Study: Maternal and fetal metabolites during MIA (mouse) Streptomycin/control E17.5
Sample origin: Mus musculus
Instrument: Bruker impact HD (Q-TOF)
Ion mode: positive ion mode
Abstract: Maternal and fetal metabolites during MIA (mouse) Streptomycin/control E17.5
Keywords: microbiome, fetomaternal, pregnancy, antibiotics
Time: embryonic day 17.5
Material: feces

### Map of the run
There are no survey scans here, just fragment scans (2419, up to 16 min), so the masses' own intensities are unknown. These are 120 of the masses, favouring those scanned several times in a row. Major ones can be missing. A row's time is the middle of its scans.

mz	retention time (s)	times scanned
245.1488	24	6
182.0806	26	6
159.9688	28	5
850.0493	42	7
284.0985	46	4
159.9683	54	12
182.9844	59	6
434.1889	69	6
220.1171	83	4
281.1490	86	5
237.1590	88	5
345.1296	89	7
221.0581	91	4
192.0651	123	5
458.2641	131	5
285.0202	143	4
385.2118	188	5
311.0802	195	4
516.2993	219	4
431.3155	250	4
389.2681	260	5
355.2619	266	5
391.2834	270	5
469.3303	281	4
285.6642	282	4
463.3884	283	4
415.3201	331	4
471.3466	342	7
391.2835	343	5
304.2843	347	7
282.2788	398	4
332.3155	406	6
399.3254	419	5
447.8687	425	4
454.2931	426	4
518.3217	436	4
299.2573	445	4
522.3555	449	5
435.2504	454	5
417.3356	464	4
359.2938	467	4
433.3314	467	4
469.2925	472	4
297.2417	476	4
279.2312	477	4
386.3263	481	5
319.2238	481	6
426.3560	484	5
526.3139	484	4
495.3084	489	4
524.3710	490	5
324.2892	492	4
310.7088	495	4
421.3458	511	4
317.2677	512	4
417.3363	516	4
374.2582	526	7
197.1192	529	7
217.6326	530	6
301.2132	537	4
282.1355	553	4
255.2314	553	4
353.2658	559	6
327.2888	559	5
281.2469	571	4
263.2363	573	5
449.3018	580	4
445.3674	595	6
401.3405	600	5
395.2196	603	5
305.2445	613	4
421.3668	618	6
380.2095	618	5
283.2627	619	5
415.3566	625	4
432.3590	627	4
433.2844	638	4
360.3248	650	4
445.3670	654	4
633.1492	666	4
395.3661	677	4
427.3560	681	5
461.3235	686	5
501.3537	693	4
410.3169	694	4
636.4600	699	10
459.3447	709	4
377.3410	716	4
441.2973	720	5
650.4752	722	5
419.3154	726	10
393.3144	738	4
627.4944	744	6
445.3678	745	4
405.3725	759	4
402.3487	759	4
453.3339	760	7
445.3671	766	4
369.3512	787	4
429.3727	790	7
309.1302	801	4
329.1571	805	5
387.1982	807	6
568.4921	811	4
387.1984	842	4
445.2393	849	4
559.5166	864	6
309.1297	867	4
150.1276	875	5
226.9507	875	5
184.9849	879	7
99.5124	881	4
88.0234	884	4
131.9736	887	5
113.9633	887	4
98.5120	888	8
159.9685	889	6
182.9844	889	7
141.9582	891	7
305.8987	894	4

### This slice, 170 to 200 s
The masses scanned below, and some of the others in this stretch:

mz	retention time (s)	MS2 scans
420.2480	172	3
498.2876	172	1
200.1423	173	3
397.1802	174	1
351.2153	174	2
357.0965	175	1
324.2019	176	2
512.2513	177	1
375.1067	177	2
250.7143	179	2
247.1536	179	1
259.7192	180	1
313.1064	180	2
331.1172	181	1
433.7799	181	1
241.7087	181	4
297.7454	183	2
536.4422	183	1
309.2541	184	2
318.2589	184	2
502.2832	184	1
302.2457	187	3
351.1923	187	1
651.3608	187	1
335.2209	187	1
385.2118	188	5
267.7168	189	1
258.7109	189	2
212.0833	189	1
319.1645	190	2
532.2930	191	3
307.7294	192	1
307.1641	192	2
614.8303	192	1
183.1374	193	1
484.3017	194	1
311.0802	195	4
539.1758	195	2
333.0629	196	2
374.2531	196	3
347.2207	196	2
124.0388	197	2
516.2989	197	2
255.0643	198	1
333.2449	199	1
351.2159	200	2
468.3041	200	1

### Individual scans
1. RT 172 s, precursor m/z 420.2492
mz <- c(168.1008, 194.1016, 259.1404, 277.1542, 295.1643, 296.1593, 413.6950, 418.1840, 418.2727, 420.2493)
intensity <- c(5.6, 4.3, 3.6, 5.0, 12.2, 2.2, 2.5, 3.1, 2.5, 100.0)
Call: No annotation.

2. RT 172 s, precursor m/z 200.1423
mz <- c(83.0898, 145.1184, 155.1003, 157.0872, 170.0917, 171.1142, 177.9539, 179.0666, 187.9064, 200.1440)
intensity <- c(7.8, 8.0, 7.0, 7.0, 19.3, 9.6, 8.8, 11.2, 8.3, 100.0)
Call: Best ion formula, uncertain: C14H18N+. This scan alone may not settle the call.

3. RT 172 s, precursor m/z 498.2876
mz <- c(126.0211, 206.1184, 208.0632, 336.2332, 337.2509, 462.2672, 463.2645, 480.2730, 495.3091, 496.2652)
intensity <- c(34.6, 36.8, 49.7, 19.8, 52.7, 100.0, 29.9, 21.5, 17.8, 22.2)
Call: The ion is C26H44NO6S+. Confidence 1.00. Class: Steroids and steroid derivatives.
Peak formulas, by exact mass: m/z 126.0211 C2H8NO3S+; m/z 208.0632 C7H14NO4S+; m/z 337.2509 C24H33O+; m/z 462.2672 C26H40NO4S+ (2 H2O lost)

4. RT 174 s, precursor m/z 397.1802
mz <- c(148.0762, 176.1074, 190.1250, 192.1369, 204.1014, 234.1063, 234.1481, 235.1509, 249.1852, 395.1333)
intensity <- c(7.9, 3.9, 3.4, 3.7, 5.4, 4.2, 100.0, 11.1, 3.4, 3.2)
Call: Best ion formula, uncertain: C19H29N2O5S+. Confidence 0.81. Class: Carboxylic acids and derivatives.
Peak formulas, by exact mass: m/z 148.0762 C9H10NO+; m/z 204.1014 C12H14NO2+ (C7H15NO3S lost); m/z 234.1481 C14H20NO2+ (C5H9NO3S lost)

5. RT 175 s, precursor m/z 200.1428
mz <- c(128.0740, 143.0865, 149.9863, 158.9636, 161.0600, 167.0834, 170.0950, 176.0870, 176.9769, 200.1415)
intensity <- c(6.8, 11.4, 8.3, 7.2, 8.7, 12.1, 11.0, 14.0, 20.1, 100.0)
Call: Best ion formula, uncertain: C14H18N+. This scan alone may not settle the call.

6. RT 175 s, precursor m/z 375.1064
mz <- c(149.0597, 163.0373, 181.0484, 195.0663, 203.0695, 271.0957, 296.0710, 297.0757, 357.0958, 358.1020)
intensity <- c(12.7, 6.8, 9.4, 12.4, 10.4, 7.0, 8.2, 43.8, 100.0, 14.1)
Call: C19H19O8+; most likely C19H18O8 as [M+H]+. No structure assigned. Confidence 0.87.
Peak formulas, by exact mass: m/z 149.0597 C9H9O2+; m/z 181.0484 C9H9O4+ (C10H10O4 lost); m/z 203.0695 C12H11O3+ (C7H8O5 lost); m/z 271.0957 C16H15O4+ (C3H4O4 lost); m/z 297.0757 C17H13O5+ (C2H6O3 lost); m/z 357.0958 C19H17O7+ (H2O lost)

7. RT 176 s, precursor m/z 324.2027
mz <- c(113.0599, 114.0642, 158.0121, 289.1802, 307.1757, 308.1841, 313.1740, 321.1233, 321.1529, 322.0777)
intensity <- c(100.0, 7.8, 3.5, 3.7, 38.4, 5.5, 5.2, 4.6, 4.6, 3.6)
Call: Best ion formula, uncertain: C15H26N5O3+. Confidence 0.59.
Peak formulas, by exact mass: m/z 113.0599 C6H9O2+; m/z 307.1757 C15H23N4O3+ (NH3 lost)

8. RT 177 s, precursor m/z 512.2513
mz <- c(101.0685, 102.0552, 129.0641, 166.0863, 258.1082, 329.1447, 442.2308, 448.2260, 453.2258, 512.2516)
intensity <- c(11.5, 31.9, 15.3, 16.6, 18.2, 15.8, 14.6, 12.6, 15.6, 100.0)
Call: By mass alone: 166.0863 C9H12NO2+, 102.0552 C4H8NO2+.

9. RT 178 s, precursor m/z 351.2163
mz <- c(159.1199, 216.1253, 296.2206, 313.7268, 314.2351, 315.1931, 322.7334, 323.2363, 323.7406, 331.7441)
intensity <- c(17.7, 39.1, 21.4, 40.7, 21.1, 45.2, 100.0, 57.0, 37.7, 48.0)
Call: C20H31O5+; most likely C20H30O5 as [M+H]+. No structure assigned. Some main peaks are unassigned, so the spectrum may be mixed.

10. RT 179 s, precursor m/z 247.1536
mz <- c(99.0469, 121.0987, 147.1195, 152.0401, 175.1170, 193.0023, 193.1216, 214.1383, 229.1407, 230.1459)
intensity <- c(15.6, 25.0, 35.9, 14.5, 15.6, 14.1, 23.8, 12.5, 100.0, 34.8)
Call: Best ion formula, uncertain: C12H23O5+. Some main peaks are unassigned, so the spectrum may be mixed.

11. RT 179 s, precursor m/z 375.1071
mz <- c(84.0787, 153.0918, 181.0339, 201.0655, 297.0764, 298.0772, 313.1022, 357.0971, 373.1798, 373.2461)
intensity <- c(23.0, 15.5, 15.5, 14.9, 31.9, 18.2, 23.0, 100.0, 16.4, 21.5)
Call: The ion is C19H19O8+.

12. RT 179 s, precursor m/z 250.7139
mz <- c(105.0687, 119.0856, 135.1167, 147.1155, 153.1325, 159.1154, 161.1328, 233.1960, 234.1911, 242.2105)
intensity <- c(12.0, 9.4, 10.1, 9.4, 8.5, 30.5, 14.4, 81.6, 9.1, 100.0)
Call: Not annotated.

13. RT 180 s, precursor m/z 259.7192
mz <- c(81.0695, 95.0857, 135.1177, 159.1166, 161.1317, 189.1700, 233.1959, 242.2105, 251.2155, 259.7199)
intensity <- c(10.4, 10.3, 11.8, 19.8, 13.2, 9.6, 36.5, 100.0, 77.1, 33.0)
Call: Unknown.

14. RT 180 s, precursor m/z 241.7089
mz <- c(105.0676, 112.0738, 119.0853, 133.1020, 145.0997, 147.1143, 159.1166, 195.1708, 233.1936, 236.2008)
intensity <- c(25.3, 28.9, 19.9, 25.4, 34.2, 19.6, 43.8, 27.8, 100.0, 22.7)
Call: No annotation.

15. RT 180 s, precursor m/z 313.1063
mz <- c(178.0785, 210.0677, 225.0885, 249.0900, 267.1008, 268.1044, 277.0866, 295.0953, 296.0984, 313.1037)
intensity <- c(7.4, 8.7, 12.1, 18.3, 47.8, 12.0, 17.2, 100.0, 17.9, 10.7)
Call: C18H17O5+; most likely C18H16O5 as [M+H]+. No structure assigned. This scan alone may not settle the call. Confidence 0.81.
Peak formulas, by exact mass: m/z 249.0900 C17H13O2+ (CH2O2 + H2O lost); m/z 267.1008 C17H15O3+ (CH2O2 lost); m/z 295.0953 C18H15O4+ (H2O lost)

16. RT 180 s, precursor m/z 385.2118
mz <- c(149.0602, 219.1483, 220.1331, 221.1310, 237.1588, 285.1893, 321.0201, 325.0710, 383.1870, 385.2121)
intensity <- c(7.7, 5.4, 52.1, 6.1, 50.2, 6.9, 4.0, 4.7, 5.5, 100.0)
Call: The ion is C22H29N2O4+. This scan alone may not settle the call. Confidence 0.90.
Peak formulas, by exact mass: m/z 149.0602 C9H9O2+; m/z 219.1483 C13H19N2O+ (C9H10O3 lost); m/z 220.1331 C13H18NO2+ (C9H11NO2 lost); m/z 221.1310 C17H17+ (C5H12N2O4 lost); m/z 237.1588 C13H21N2O2+ (C9H8O2 lost); m/z 385.2121 C22H29N2O4+ precursor

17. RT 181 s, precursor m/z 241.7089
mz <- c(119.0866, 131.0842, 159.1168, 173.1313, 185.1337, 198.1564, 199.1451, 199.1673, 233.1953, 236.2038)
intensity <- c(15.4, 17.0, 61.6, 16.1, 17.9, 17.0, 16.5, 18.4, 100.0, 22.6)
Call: No confident match or formula.

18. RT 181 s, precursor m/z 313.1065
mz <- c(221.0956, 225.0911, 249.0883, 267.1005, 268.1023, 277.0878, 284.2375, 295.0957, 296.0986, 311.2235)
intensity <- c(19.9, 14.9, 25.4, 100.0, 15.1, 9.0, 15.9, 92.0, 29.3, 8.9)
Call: C18H17O5+; most likely C18H16O5 as [M+H]+. No structure assigned. This scan alone may not settle the call. Confidence 0.84.
Peak formulas, by exact mass: m/z 221.0956 C16H13O+ (C2H4O4 lost); m/z 225.0911 C15H13O2+ (C3H4O3 lost); m/z 267.1005 C17H15O3+ (CH2O2 lost); m/z 295.0957 C18H15O4+ (H2O lost)

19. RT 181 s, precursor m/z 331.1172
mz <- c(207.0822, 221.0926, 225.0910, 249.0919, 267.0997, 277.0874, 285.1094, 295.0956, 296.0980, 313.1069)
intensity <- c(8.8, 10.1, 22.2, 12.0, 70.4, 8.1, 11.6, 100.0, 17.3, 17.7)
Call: Best ion formula, uncertain: C18H19O6+. Another ion of the same compound would help confirm this. Confidence 0.89.
Peak formulas, by exact mass: m/z 225.0910 C15H13O2+ (C3H6O4 lost); m/z 295.0956 C18H15O4+ (2 H2O lost); m/z 313.1069 C18H17O5+ (H2O lost)

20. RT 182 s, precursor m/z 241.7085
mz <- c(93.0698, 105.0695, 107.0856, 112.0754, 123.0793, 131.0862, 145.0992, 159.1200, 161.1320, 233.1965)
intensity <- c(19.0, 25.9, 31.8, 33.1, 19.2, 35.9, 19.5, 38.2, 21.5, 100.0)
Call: No confident match or formula.

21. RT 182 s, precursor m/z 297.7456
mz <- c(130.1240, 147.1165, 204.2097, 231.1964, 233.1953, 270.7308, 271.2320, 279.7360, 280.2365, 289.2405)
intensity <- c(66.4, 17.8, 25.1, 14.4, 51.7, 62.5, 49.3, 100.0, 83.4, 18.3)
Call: No confident match or formula.

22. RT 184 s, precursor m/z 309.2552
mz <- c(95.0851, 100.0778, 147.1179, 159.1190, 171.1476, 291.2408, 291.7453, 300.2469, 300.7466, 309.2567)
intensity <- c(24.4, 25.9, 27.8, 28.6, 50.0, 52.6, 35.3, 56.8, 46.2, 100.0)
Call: By mass alone: 95.0851 C7H11+.

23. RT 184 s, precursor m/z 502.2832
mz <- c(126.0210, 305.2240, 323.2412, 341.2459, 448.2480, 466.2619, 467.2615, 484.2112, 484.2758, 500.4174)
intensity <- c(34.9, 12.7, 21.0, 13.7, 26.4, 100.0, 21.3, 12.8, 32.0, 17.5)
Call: C25H44NO7S+; most likely C25H43NO7S as [M+H]+. No structure assigned. Confidence 0.81. Class: Steroids and steroid derivatives.
Peak formulas, by exact mass: m/z 126.0210 C2H8NO3S+; m/z 323.2412 C16H35O6+ (C9H9NOS lost); m/z 341.2459 C23H33O2+; m/z 466.2619 C25H40NO5S+ (2 H2O lost)
Possible structures for C25H43NO7S [M+H]+ (probability): CC(CC(=O)NCCS(=O)(=O)O)C1CCC2C3C(O)CC4CC(O)CCC4(C)C3CC(O)C12C 15%; CC12CCC(O)CC1CC(O)C1C2CC(O)C2(C)C(CCCC(=O)NCCS(=O)(=O)O)CCC12 4%; none of these 81%

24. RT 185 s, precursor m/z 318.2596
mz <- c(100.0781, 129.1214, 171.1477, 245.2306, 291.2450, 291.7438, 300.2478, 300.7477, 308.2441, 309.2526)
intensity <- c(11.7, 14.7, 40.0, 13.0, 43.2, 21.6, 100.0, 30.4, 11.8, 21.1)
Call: Mass differences fit H2O to 300.2478.

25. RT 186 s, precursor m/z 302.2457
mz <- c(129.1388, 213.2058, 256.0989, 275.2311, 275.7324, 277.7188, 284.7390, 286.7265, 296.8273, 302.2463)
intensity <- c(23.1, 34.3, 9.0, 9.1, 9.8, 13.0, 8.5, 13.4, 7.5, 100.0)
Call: By mass alone: 129.1388 C7H17N2+.

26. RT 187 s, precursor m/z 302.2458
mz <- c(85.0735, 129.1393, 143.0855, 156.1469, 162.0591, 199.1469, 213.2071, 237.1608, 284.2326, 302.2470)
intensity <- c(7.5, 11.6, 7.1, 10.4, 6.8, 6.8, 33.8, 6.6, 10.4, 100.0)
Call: No confident match or formula.

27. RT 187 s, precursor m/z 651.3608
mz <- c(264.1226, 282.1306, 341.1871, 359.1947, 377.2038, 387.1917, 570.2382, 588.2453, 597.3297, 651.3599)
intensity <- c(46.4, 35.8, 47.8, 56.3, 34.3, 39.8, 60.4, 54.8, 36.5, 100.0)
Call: Mass differences fit 3 H2O to 597.3297.

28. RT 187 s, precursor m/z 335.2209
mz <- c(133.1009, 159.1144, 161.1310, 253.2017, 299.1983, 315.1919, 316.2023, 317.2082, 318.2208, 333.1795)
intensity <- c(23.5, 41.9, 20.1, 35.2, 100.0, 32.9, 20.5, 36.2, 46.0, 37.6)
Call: C20H31O4+; most likely C20H30O4 as [M+H]+. No structure assigned. Some main peaks are unassigned, so the spectrum may be mixed.

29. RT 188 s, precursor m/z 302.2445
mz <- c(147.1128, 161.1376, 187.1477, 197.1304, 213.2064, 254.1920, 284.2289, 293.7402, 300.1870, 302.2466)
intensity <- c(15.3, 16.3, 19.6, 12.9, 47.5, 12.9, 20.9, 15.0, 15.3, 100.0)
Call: By mass alone: 147.1128 C6H15N2O2+.

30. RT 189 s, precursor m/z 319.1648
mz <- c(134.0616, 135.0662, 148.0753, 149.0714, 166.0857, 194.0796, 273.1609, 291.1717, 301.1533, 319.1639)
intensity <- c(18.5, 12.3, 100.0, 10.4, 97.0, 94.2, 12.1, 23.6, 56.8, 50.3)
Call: C17H23N2O4+; most likely C17H22N2O4 as [M+H]+. No structure assigned. This scan alone may not settle the call. Confidence 0.75.
Peak formulas, by exact mass: m/z 148.0753 C9H10NO+ (C8H13NO3 lost); m/z 149.0714 C8H9N2O+ (C9H14O3 lost); m/z 166.0857 C9H12NO2+ (C8H11NO2 lost); m/z 301.1533 C17H21N2O3+ (H2O lost); m/z 319.1639 C17H23N2O4+ precursor
Possible structures for C17H22N2O4 [M+H]+ (probability): CCc1c(Cc2[nH]c(C(=O)O)c(C)c2CC)[nH]c(C(=O)O)c1C 11%; none of these 89%

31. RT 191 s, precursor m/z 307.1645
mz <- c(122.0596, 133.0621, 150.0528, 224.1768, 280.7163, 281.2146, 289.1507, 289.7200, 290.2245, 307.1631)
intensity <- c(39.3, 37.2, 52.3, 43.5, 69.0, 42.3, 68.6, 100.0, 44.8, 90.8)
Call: Best ion formula, uncertain: C16H23N2O4+. Some main peaks are unassigned, so the spectrum may be mixed.

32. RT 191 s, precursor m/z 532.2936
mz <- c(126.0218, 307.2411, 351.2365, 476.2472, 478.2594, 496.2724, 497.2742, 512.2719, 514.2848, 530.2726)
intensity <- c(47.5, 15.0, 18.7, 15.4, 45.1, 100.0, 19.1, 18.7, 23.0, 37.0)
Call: C26H46NO8S+; most likely C26H45NO8S as [M+H]+. No structure assigned. Confidence 0.85.
Peak formulas, by exact mass: m/z 126.0218 C2H8NO3S+; m/z 307.2411 C23H31+; m/z 351.2365 C17H35O7+ (C9H11NOS lost); m/z 478.2594 C26H40NO5S+ (3 H2O lost); m/z 496.2724 C26H42NO6S+ (2 H2O lost)

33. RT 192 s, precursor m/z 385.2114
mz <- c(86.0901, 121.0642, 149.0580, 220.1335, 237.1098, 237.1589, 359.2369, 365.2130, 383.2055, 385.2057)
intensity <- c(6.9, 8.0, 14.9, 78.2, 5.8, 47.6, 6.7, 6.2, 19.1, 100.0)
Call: By mass alone: 121.0642 C8H9O+.

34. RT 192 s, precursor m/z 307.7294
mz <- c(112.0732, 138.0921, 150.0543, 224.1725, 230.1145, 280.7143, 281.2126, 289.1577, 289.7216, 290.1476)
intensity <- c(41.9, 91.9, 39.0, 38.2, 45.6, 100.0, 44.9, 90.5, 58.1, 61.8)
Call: No annotation.

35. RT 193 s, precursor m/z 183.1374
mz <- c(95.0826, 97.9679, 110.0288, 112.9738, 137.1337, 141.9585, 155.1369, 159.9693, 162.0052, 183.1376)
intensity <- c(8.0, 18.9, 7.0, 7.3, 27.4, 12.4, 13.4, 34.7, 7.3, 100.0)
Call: Best ion formula, uncertain: C11H19O2+. The call may need more than this one scan.

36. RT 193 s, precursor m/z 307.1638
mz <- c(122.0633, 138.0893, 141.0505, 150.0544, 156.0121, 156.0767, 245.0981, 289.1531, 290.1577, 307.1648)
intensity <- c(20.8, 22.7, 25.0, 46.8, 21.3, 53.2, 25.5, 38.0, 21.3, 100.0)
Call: Mass differences fit H2O to 289.1531.

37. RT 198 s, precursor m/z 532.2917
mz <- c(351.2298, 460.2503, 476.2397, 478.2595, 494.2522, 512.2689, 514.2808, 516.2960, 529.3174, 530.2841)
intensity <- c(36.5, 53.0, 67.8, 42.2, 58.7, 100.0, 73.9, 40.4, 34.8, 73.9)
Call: Best ion formula, uncertain: C26H46NO8S+. This scan alone may not settle the call.

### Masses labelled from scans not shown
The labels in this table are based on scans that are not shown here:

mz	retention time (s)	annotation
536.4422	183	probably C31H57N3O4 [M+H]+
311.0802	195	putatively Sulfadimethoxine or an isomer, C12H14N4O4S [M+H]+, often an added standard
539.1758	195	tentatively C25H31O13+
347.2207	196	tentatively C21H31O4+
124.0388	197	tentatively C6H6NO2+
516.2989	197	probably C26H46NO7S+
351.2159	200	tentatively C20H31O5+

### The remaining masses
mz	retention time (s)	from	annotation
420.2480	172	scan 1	unassigned
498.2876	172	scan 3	C26H44NO6S+
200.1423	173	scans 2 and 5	tentatively C14H18N+
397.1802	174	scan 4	tentatively C19H29N2O5S+
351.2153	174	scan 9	probably C20H30O5 [M+H]+ (the spectrum may be mixed)
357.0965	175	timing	probably [M+H-H2O]+ of the molecule that gives 375.1067 (C19H18O8)
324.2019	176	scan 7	tentatively C15H26N5O3+
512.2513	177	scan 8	unassigned
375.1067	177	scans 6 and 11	probably C19H18O8 [M+H]+
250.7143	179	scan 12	unassigned
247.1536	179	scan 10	tentatively C12H23O5+ (the spectrum may be mixed)
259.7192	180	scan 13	unassigned
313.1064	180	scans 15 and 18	probably C18H16O5 [M+H]+
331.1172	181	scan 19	tentatively C18H19O6+
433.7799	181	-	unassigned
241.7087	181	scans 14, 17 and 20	unassigned
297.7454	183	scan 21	unassigned
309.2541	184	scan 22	unassigned
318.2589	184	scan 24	unassigned
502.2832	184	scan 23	probably C25H43NO7S [M+H]+
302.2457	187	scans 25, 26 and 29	unassigned
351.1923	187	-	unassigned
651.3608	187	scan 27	unassigned
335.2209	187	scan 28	probably C20H30O4 [M+H]+ (the spectrum may be mixed)
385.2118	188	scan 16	probably C22H29N2O4+
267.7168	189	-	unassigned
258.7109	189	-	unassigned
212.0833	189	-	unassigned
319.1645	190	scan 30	probably C17H22N2O4 [M+H]+
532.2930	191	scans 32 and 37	probably C26H45NO8S [M+H]+
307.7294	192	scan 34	unassigned
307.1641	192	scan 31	tentatively C16H23N2O4+ (the spectrum may be mixed)
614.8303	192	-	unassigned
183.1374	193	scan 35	tentatively C11H19O2+
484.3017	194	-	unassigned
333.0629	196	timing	probably [M+Na]+ of the molecule that gives 311.0802 (putatively Sulfadimethoxine or an isomer), often an added standard
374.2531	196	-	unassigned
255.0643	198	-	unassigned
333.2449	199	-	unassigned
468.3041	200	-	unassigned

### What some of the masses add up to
- At 177 s, 2 masses probably come from one molecule, C19H18O8: 375.1067 [M+H]+ and 357.0965 [M+H-H2O]+.
- At 195 s, 2 masses probably come from one molecule, putatively Sulfadimethoxine or an isomer (C12H14N4O4S), often an added standard: 311.0802 [M+H]+ and 333.0629 [M+Na]+.